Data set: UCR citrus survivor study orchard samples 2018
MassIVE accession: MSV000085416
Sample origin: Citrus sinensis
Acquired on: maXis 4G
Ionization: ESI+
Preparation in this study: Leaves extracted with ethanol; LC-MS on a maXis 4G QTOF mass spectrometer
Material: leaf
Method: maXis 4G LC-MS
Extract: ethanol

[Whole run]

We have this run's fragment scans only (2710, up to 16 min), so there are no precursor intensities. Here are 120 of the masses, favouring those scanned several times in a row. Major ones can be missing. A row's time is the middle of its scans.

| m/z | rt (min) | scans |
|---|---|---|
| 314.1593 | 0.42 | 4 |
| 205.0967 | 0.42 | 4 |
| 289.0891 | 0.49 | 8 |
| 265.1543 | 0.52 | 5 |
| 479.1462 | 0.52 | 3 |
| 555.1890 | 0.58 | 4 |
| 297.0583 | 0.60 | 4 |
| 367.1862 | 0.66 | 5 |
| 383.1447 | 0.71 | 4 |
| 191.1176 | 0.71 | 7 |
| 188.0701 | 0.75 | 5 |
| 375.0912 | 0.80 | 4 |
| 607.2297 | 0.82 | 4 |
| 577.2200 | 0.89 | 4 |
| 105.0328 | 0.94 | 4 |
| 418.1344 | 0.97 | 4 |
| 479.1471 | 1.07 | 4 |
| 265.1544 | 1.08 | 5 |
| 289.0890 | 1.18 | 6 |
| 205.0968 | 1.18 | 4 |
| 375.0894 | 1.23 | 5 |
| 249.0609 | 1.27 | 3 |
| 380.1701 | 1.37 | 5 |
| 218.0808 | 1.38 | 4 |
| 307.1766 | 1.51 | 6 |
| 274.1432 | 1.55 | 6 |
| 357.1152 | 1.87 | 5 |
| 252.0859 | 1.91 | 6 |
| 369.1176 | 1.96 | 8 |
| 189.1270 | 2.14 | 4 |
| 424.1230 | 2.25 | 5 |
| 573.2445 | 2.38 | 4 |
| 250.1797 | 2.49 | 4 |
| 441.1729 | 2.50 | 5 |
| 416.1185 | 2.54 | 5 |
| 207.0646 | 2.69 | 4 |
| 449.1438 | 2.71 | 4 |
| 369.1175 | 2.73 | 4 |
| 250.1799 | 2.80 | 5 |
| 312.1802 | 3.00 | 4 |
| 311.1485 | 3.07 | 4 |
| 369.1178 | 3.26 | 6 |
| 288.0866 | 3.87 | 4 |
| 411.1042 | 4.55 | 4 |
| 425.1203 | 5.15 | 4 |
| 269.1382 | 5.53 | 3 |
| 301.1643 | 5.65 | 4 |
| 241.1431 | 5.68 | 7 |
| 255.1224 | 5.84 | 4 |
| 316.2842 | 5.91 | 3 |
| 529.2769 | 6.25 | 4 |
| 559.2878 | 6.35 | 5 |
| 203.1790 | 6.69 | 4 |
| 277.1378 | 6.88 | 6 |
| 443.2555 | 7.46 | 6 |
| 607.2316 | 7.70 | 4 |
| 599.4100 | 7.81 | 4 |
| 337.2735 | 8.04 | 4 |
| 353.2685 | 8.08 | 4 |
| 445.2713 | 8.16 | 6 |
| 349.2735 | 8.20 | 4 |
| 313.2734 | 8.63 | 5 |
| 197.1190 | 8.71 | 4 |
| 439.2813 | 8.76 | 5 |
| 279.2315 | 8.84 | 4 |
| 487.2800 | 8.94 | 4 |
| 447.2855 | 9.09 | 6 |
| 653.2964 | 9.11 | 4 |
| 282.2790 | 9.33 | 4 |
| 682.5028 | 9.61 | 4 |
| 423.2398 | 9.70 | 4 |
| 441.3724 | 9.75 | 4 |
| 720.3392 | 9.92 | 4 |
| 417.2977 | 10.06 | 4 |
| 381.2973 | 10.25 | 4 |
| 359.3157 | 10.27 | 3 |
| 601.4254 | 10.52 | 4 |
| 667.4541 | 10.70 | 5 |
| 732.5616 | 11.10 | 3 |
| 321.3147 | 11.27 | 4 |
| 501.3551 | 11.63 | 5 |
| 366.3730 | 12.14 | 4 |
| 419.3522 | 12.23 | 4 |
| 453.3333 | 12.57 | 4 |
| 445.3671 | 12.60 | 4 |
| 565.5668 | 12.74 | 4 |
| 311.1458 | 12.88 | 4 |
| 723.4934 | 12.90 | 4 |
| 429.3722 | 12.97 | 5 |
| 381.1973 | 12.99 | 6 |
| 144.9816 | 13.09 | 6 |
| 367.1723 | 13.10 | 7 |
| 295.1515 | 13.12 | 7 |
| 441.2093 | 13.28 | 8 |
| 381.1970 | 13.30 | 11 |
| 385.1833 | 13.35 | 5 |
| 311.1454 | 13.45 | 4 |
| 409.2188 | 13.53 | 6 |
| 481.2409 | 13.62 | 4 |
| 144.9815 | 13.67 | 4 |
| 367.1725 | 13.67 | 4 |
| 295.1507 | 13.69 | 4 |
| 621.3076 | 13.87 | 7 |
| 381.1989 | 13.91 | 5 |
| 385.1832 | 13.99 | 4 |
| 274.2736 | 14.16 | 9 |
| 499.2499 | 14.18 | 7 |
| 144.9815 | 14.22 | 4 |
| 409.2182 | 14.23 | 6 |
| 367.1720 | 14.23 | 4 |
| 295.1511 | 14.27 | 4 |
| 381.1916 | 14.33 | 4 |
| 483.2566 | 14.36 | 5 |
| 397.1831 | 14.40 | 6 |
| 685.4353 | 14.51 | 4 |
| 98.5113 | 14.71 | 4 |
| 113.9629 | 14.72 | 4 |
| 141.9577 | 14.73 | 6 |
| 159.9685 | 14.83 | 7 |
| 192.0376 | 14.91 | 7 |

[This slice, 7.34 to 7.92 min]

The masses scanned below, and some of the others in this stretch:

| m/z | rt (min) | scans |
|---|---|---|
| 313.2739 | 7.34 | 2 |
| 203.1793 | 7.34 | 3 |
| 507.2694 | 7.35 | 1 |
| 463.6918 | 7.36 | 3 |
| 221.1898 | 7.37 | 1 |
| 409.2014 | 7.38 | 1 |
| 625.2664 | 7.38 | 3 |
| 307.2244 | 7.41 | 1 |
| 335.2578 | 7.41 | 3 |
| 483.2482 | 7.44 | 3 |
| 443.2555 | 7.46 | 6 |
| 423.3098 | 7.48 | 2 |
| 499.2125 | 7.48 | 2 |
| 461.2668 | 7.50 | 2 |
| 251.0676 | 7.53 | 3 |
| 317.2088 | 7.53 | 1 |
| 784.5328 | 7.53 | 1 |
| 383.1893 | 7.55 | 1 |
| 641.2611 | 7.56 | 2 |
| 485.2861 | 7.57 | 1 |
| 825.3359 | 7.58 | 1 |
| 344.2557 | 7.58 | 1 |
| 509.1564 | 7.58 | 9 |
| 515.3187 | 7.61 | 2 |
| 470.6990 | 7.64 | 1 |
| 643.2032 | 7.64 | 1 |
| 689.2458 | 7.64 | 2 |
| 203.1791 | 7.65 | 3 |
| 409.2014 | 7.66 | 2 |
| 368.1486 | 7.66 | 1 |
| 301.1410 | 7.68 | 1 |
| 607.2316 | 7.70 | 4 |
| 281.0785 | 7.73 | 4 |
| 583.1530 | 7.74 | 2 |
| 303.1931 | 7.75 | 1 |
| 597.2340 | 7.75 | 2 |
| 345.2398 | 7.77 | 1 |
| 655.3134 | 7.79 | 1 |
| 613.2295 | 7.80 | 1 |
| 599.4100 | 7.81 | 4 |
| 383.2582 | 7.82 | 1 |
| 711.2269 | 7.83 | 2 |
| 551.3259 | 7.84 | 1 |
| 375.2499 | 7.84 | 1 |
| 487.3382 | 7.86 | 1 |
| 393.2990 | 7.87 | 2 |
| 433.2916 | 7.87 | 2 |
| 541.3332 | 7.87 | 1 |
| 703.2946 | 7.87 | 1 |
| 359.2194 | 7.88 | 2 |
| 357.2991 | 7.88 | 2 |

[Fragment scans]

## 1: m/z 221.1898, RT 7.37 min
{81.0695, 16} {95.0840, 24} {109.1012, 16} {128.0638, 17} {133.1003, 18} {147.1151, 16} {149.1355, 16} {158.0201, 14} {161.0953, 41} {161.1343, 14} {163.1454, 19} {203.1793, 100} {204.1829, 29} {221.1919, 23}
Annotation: Ion formula C15H25O+; adduct and structure open. Much of the strong signal is not assigned to this ion.

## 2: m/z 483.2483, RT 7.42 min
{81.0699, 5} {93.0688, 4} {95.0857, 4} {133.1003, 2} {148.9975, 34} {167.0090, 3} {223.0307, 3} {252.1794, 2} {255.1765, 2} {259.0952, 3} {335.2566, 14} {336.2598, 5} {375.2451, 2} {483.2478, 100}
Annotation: Tentatively CCC=CCC=CCC=CCCCCCCCC(=O)OCC(O)COP(=O)(O)OCC or a related isomer (C23H41O7P, [M+Na]+). Class: Glycerophospholipids.
Structure candidates for C23H41O7P [M+Na]+, most likely first: CCC=CCC=CCC=CCCCCCCCC(=O)OCC(O)COP(=O)(O)OCC, p=0.43; CCC=CCC=CCC=CCCCCCCCC(=O)OC(CO)COP(=O)(O)OCC (in silico), p=0.03; something else, p=0.54
Fragment ions: 81.0699 C6H9+; 93.0688 C7H9+; 95.0857 C7H11+; 133.1003 C10H13+; 148.9975 C2H7NaO4P+; 259.0952 C15H15O4+; 335.2566 C21H35O3+; 483.2478 precursor

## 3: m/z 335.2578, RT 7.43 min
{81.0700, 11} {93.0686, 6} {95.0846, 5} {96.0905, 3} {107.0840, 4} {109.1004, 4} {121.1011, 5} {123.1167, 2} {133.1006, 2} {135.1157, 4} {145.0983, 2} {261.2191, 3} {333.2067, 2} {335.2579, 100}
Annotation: Ion formula C21H35O3+; adduct and structure open.
Fragment ions: 81.0700 C6H9+; 93.0686 C7H9+; 95.0846 C7H11+; 109.1004 C8H13+; 121.1011 C9H13+; 123.1167 C9H15+; 133.1006 C10H13+; 135.1157 C10H15+; 261.2191 C18H29O+; 335.2579 precursor

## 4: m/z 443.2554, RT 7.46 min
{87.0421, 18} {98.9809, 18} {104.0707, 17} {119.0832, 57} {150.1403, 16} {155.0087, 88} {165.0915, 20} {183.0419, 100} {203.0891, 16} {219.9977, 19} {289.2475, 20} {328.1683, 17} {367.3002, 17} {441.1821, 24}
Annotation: Small ions: 104.0707 C4H10NO2+.

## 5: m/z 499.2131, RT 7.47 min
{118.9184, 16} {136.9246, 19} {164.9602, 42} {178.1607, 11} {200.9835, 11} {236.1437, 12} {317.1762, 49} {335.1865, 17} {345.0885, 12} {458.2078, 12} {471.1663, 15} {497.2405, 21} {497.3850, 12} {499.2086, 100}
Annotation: Best ion formula, uncertain: C23H37N2O6P2+. This scan alone may not settle the call.
Fragment ions: 164.9602 C2H3N2O3P2+; 236.1437 C17H18N+; 345.0885 C14H21NO5P2+•; 458.2078 C21H36N2O5P2+•; 499.2086 precursor

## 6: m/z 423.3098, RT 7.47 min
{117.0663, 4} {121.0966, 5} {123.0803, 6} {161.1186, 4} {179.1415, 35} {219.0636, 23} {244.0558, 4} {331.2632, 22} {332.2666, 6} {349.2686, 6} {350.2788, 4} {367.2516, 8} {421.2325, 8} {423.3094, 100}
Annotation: Best ion formula, uncertain: C25H43O5+.

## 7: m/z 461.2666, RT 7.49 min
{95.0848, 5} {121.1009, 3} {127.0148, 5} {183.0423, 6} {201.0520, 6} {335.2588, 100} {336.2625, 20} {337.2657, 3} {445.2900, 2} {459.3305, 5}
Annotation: Appears at about the same time as scan 2, and together they fit one molecule, C23H41O7P, as [M+Na]+ there and [M+H]+ here. That would make the ion C23H42O7P+.

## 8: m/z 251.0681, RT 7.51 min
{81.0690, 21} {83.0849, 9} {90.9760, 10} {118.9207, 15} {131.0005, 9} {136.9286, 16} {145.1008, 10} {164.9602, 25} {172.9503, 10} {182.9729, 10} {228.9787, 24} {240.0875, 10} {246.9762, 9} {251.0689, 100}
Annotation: Small ions: 83.0849 C6H11+, 81.0690 C6H9+.

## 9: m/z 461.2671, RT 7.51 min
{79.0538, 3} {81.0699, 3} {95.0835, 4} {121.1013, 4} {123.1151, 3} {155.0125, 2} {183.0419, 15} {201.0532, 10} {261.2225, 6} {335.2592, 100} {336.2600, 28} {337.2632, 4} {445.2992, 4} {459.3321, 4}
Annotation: Elutes with scan 2, and together they fit one molecule, C23H41O7P, as [M+Na]+ there and [M+H]+ here. The ion is then C23H42O7P+.

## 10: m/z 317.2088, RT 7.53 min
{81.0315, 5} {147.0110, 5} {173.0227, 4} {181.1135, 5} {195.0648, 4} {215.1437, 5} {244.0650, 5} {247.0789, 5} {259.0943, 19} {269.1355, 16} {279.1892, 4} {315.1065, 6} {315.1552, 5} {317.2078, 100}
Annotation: Ion formula C18H30NaO3+; adduct and structure open. This ion alone may not settle the call.

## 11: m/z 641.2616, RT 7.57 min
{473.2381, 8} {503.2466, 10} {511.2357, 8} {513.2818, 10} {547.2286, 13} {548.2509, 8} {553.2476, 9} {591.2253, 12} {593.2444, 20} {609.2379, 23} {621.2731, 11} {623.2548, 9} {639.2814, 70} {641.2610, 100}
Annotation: Best ion formula, uncertain: C35H37N4O8+. This scan alone may not settle the call.

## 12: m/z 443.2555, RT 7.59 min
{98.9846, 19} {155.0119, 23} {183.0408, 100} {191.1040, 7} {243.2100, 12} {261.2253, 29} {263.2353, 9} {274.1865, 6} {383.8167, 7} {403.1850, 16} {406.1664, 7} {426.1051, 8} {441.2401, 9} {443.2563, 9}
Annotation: Best ion formula, uncertain: C23H40O6P+. This ion alone may not settle the call.
Fragment ions: 98.9846 H4O4P+; 183.0408 C5H12O5P+; 243.2100 C18H27+; 263.2353 C18H31O+; 443.2563 precursor

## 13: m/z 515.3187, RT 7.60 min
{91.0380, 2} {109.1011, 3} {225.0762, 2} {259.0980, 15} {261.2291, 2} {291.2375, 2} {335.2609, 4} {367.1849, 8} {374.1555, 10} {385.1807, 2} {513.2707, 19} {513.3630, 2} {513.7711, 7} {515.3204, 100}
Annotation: Small ions: 109.1011 C8H13+, 91.0380 C3H7O3+.

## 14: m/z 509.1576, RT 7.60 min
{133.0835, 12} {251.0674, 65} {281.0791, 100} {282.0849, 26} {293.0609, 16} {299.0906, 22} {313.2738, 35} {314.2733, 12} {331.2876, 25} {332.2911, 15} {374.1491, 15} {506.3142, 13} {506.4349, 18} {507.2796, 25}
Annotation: No confident match or formula.

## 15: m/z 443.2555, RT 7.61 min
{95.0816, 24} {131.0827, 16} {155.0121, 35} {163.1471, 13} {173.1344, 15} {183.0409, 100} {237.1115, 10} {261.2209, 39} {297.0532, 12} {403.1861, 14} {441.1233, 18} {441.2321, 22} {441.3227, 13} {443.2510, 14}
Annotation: Best ion formula, uncertain: C23H40O6P+. This ion alone may not settle the call.
Fragment ions: 163.1471 C12H19+; 183.0409 C5H12O5P+; 261.2209 C18H29O+; 443.2510 precursor

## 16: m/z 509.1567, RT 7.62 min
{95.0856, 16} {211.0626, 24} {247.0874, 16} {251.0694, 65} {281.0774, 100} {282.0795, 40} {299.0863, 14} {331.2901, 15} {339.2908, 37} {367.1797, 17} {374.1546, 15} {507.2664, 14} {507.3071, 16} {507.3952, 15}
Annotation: Small ions: 95.0856 C7H11+.

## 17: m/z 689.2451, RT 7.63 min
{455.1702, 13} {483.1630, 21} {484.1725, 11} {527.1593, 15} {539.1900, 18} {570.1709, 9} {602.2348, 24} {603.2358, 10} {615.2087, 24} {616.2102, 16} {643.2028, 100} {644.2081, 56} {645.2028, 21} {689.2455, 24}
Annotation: Tentative formulas, best first: C38H38N2NaO9+ 0.27. Losses from the precursor: C2H6O to 643.2028.

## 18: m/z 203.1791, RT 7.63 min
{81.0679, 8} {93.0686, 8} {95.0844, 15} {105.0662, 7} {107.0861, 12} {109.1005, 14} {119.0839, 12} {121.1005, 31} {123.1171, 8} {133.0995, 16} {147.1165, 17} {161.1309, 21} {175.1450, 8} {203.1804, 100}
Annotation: Tentative formulas, best first: C15H23+ 0.82. Assuming C15H23+: peaks explained: 161.1309 C12H17+, 147.1165 C11H15+, 123.1171 C9H15+, 121.1005 C9H13+, 109.1005 C8H13+, 95.0844 C7H11+, 93.0686 C7H9+. Losses from the precursor: C3H6 to 161.1309, C4H8 to 147.1165.

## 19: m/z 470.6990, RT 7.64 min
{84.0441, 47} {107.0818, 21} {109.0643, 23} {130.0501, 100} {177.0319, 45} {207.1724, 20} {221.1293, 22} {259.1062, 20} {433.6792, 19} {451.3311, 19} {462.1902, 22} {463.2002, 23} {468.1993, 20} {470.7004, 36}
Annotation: Small ions: 130.0501 C5H8NO3+, 84.0441 C4H6NO+. Possible markers: 84.0441 (glutamate or glutamine fragment).

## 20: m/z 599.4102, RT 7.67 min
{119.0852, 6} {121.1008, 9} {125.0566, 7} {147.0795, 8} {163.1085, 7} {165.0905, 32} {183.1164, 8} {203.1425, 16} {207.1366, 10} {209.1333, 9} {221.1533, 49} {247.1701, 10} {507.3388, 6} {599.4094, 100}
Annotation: Best ion formula, uncertain: C40H55O4+. Class: Prenol lipids.
Fragment ions: 119.0852 C9H11+; 121.1008 C9H13+; 147.0795 C10H11O+; 165.0905 C10H13O2+; 183.1164 C14H15+; 203.1425 C14H19O+; 207.1366 C13H19O2+; 221.1533 C14H21O2+; 599.4094 precursor

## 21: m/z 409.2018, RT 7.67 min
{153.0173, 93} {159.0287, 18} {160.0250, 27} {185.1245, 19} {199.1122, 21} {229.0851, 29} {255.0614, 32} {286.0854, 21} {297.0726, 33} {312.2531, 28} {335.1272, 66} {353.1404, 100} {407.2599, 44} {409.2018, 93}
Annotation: Best ion formula, uncertain: C25H29O5+. This scan alone may not settle the call.

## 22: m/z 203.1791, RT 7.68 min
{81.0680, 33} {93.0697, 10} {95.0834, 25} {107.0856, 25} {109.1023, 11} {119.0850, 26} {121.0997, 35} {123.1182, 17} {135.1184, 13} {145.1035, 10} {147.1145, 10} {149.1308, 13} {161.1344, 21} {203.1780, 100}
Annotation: Ion formula C15H23+; adduct and structure open.

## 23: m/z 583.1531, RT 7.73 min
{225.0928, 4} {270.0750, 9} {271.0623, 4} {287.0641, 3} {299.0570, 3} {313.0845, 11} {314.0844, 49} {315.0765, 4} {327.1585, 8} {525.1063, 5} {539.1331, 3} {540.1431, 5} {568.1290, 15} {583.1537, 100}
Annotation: Tentative formulas, best first: C26H28N2NaO12+ 0.18.

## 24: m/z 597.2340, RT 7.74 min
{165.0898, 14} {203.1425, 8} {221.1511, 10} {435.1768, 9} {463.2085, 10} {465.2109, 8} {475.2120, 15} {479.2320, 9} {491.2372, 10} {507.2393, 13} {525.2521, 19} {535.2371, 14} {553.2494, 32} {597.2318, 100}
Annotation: No confident match or formula.

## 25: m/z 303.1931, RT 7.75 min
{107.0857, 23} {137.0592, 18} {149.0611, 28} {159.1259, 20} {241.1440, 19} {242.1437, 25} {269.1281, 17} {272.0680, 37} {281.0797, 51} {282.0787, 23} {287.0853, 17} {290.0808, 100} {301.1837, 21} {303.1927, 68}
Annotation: Best ion formula, uncertain: C17H28NaO3+. This scan alone may not settle the call. Much of the strong signal is not assigned to this ion.

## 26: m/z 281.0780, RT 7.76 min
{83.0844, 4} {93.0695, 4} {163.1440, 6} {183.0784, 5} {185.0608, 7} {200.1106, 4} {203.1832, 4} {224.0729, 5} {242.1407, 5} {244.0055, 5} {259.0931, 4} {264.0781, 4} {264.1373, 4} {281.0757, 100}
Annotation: Best ion formula, uncertain: C15H14NaO4+. This scan alone may not settle the call.

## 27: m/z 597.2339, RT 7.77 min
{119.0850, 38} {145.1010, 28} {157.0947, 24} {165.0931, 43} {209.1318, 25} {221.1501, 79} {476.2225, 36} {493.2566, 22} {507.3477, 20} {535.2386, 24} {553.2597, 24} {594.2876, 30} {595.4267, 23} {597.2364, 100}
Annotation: Small ions: 145.1010 C11H13+, 119.0850 C9H11+.

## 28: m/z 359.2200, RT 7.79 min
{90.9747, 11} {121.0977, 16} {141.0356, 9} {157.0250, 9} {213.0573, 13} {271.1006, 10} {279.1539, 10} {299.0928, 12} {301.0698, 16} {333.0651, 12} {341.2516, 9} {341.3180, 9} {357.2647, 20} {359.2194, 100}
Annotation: Best ion formula, uncertain: C20H32NaO4+. This scan alone may not settle the call.

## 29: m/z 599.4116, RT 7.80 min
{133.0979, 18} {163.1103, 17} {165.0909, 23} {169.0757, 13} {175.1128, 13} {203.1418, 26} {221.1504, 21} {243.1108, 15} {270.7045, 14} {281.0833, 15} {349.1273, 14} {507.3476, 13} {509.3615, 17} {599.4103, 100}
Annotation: Best ion formula, uncertain: C40H55O4+. This scan alone may not settle the call.

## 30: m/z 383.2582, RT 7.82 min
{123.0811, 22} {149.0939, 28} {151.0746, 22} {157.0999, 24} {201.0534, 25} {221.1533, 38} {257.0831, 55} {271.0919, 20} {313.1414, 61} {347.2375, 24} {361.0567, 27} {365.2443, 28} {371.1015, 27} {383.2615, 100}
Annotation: Losses from the precursor: 2 H2O to 347.2375. Small ions: 157.0999 C12H13+.

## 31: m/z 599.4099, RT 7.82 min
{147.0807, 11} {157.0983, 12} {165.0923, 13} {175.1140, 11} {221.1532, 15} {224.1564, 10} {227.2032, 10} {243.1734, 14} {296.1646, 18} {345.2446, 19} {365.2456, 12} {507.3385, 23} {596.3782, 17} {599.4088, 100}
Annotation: Best ion formula, uncertain: C40H55O4+. This scan alone may not settle the call.

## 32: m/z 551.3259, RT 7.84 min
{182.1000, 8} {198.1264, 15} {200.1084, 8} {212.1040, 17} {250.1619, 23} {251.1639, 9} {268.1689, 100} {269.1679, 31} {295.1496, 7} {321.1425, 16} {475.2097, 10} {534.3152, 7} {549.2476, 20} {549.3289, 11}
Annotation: Tentative formulas, best first: C28H47N4O5S+ 0.12.

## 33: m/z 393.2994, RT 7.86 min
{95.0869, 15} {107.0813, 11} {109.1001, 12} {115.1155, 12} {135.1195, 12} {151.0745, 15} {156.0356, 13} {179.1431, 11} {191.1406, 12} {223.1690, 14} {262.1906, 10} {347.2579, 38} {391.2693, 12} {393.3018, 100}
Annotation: Losses from the precursor: C2H6O to 347.2579. Small ions: 109.1001 C8H13+.

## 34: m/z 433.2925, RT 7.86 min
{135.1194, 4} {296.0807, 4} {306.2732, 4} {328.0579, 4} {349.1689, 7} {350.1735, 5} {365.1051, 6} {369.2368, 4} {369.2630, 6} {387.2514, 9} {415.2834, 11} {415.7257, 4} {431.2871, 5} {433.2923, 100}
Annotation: Best ion formula, uncertain: C26H41O5+. This scan alone may not settle the call.

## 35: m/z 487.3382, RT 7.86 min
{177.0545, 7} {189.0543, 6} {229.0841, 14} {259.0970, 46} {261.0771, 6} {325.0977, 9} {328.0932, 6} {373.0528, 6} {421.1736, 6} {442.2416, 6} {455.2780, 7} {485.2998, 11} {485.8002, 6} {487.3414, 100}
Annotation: Best ion formula, uncertain: C30H47O5+. This scan alone may not settle the call.

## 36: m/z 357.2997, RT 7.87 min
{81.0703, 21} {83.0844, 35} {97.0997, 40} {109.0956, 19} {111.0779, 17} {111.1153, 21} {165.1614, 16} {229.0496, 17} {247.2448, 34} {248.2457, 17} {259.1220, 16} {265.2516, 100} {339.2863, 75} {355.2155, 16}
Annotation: Ion formula C21H41O4+; adduct and structure open.

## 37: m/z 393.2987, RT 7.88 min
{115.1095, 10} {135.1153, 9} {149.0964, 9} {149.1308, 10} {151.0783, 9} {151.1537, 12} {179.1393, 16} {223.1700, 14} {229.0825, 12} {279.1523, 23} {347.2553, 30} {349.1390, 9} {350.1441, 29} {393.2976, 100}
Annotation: Best ion formula, uncertain: C24H41O4+.

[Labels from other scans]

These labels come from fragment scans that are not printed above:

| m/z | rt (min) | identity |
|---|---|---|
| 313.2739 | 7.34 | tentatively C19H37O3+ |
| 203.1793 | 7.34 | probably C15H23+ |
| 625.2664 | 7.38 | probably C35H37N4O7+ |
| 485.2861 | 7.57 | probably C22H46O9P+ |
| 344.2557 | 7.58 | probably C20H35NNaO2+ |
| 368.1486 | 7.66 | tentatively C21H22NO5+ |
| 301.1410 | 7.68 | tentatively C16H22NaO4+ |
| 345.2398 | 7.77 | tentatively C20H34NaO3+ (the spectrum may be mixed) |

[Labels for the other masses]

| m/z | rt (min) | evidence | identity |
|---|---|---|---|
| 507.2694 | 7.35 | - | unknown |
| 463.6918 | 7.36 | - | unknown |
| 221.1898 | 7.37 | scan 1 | probably C15H25O+ (the spectrum may be mixed) |
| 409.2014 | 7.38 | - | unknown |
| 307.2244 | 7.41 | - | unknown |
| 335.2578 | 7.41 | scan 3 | C21H35O3+ |
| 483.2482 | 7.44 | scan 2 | tentatively CCC=CCC=CCC=CCCCCCCCC(=O)OCC(O)COP(=O)(O)OCC or an isomer, C23H41O7P [M+Na]+ |
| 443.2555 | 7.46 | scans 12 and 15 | tentatively C23H40O6P+ |
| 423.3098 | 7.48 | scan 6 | tentatively C25H43O5+ |
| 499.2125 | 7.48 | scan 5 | tentatively C23H37N2O6P2+ |
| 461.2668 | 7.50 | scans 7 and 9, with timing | probably [M+H]+ of the molecule that gives 483.2482 (tentatively CCC=CCC=CCC=CCCCCCCCC(=O)OCC(O)COP(=O)(O)OCC or an isomer) |
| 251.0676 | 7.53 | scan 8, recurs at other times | unknown (perhaps background, or a peak's tail) |
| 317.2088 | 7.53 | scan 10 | probably C18H30NaO3+ |
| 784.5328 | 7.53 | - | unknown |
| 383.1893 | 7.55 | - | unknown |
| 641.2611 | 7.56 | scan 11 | tentatively C35H37N4O8+ |
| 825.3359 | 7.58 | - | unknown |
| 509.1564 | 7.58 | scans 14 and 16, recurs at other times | unknown (perhaps background, or a peak's tail) |
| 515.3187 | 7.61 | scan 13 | unknown |
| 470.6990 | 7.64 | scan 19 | unknown |
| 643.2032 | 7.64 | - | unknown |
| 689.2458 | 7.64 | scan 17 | unknown |
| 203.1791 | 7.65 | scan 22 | probably C15H23+ |
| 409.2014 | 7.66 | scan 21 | tentatively C25H29O5+ |
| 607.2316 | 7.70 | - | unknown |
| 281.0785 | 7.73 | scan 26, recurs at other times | tentatively C15H14NaO4+ (perhaps background, or a peak's tail) |
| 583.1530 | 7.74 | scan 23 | unknown |
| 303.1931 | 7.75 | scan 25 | tentatively C17H28NaO3+ (the spectrum may be mixed) |
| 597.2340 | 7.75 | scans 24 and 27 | unknown |
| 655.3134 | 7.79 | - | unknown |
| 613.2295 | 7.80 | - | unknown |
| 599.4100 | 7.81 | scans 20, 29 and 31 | tentatively C40H55O4+ |
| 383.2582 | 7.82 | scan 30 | unknown |
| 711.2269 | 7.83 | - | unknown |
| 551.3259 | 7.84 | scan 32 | unknown |
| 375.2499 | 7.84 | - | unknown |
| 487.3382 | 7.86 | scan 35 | tentatively C30H47O5+ |
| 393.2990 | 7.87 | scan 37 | tentatively C24H41O4+ |
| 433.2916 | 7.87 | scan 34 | tentatively C26H41O5+ |
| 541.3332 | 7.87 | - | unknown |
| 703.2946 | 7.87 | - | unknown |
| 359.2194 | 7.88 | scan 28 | tentatively C20H32NaO4+ |
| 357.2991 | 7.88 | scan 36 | probably C21H41O4+ |

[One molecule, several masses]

- At 7.44 min, 2 masses probably come from one molecule, tentatively CCC=CCC=CCC=CCCCCCCCC(=O)OCC(O)COP(=O)(O)OCC or an isomer (C23H41O7P): 483.2482 [M+Na]+ and 461.2668 [M+H]+.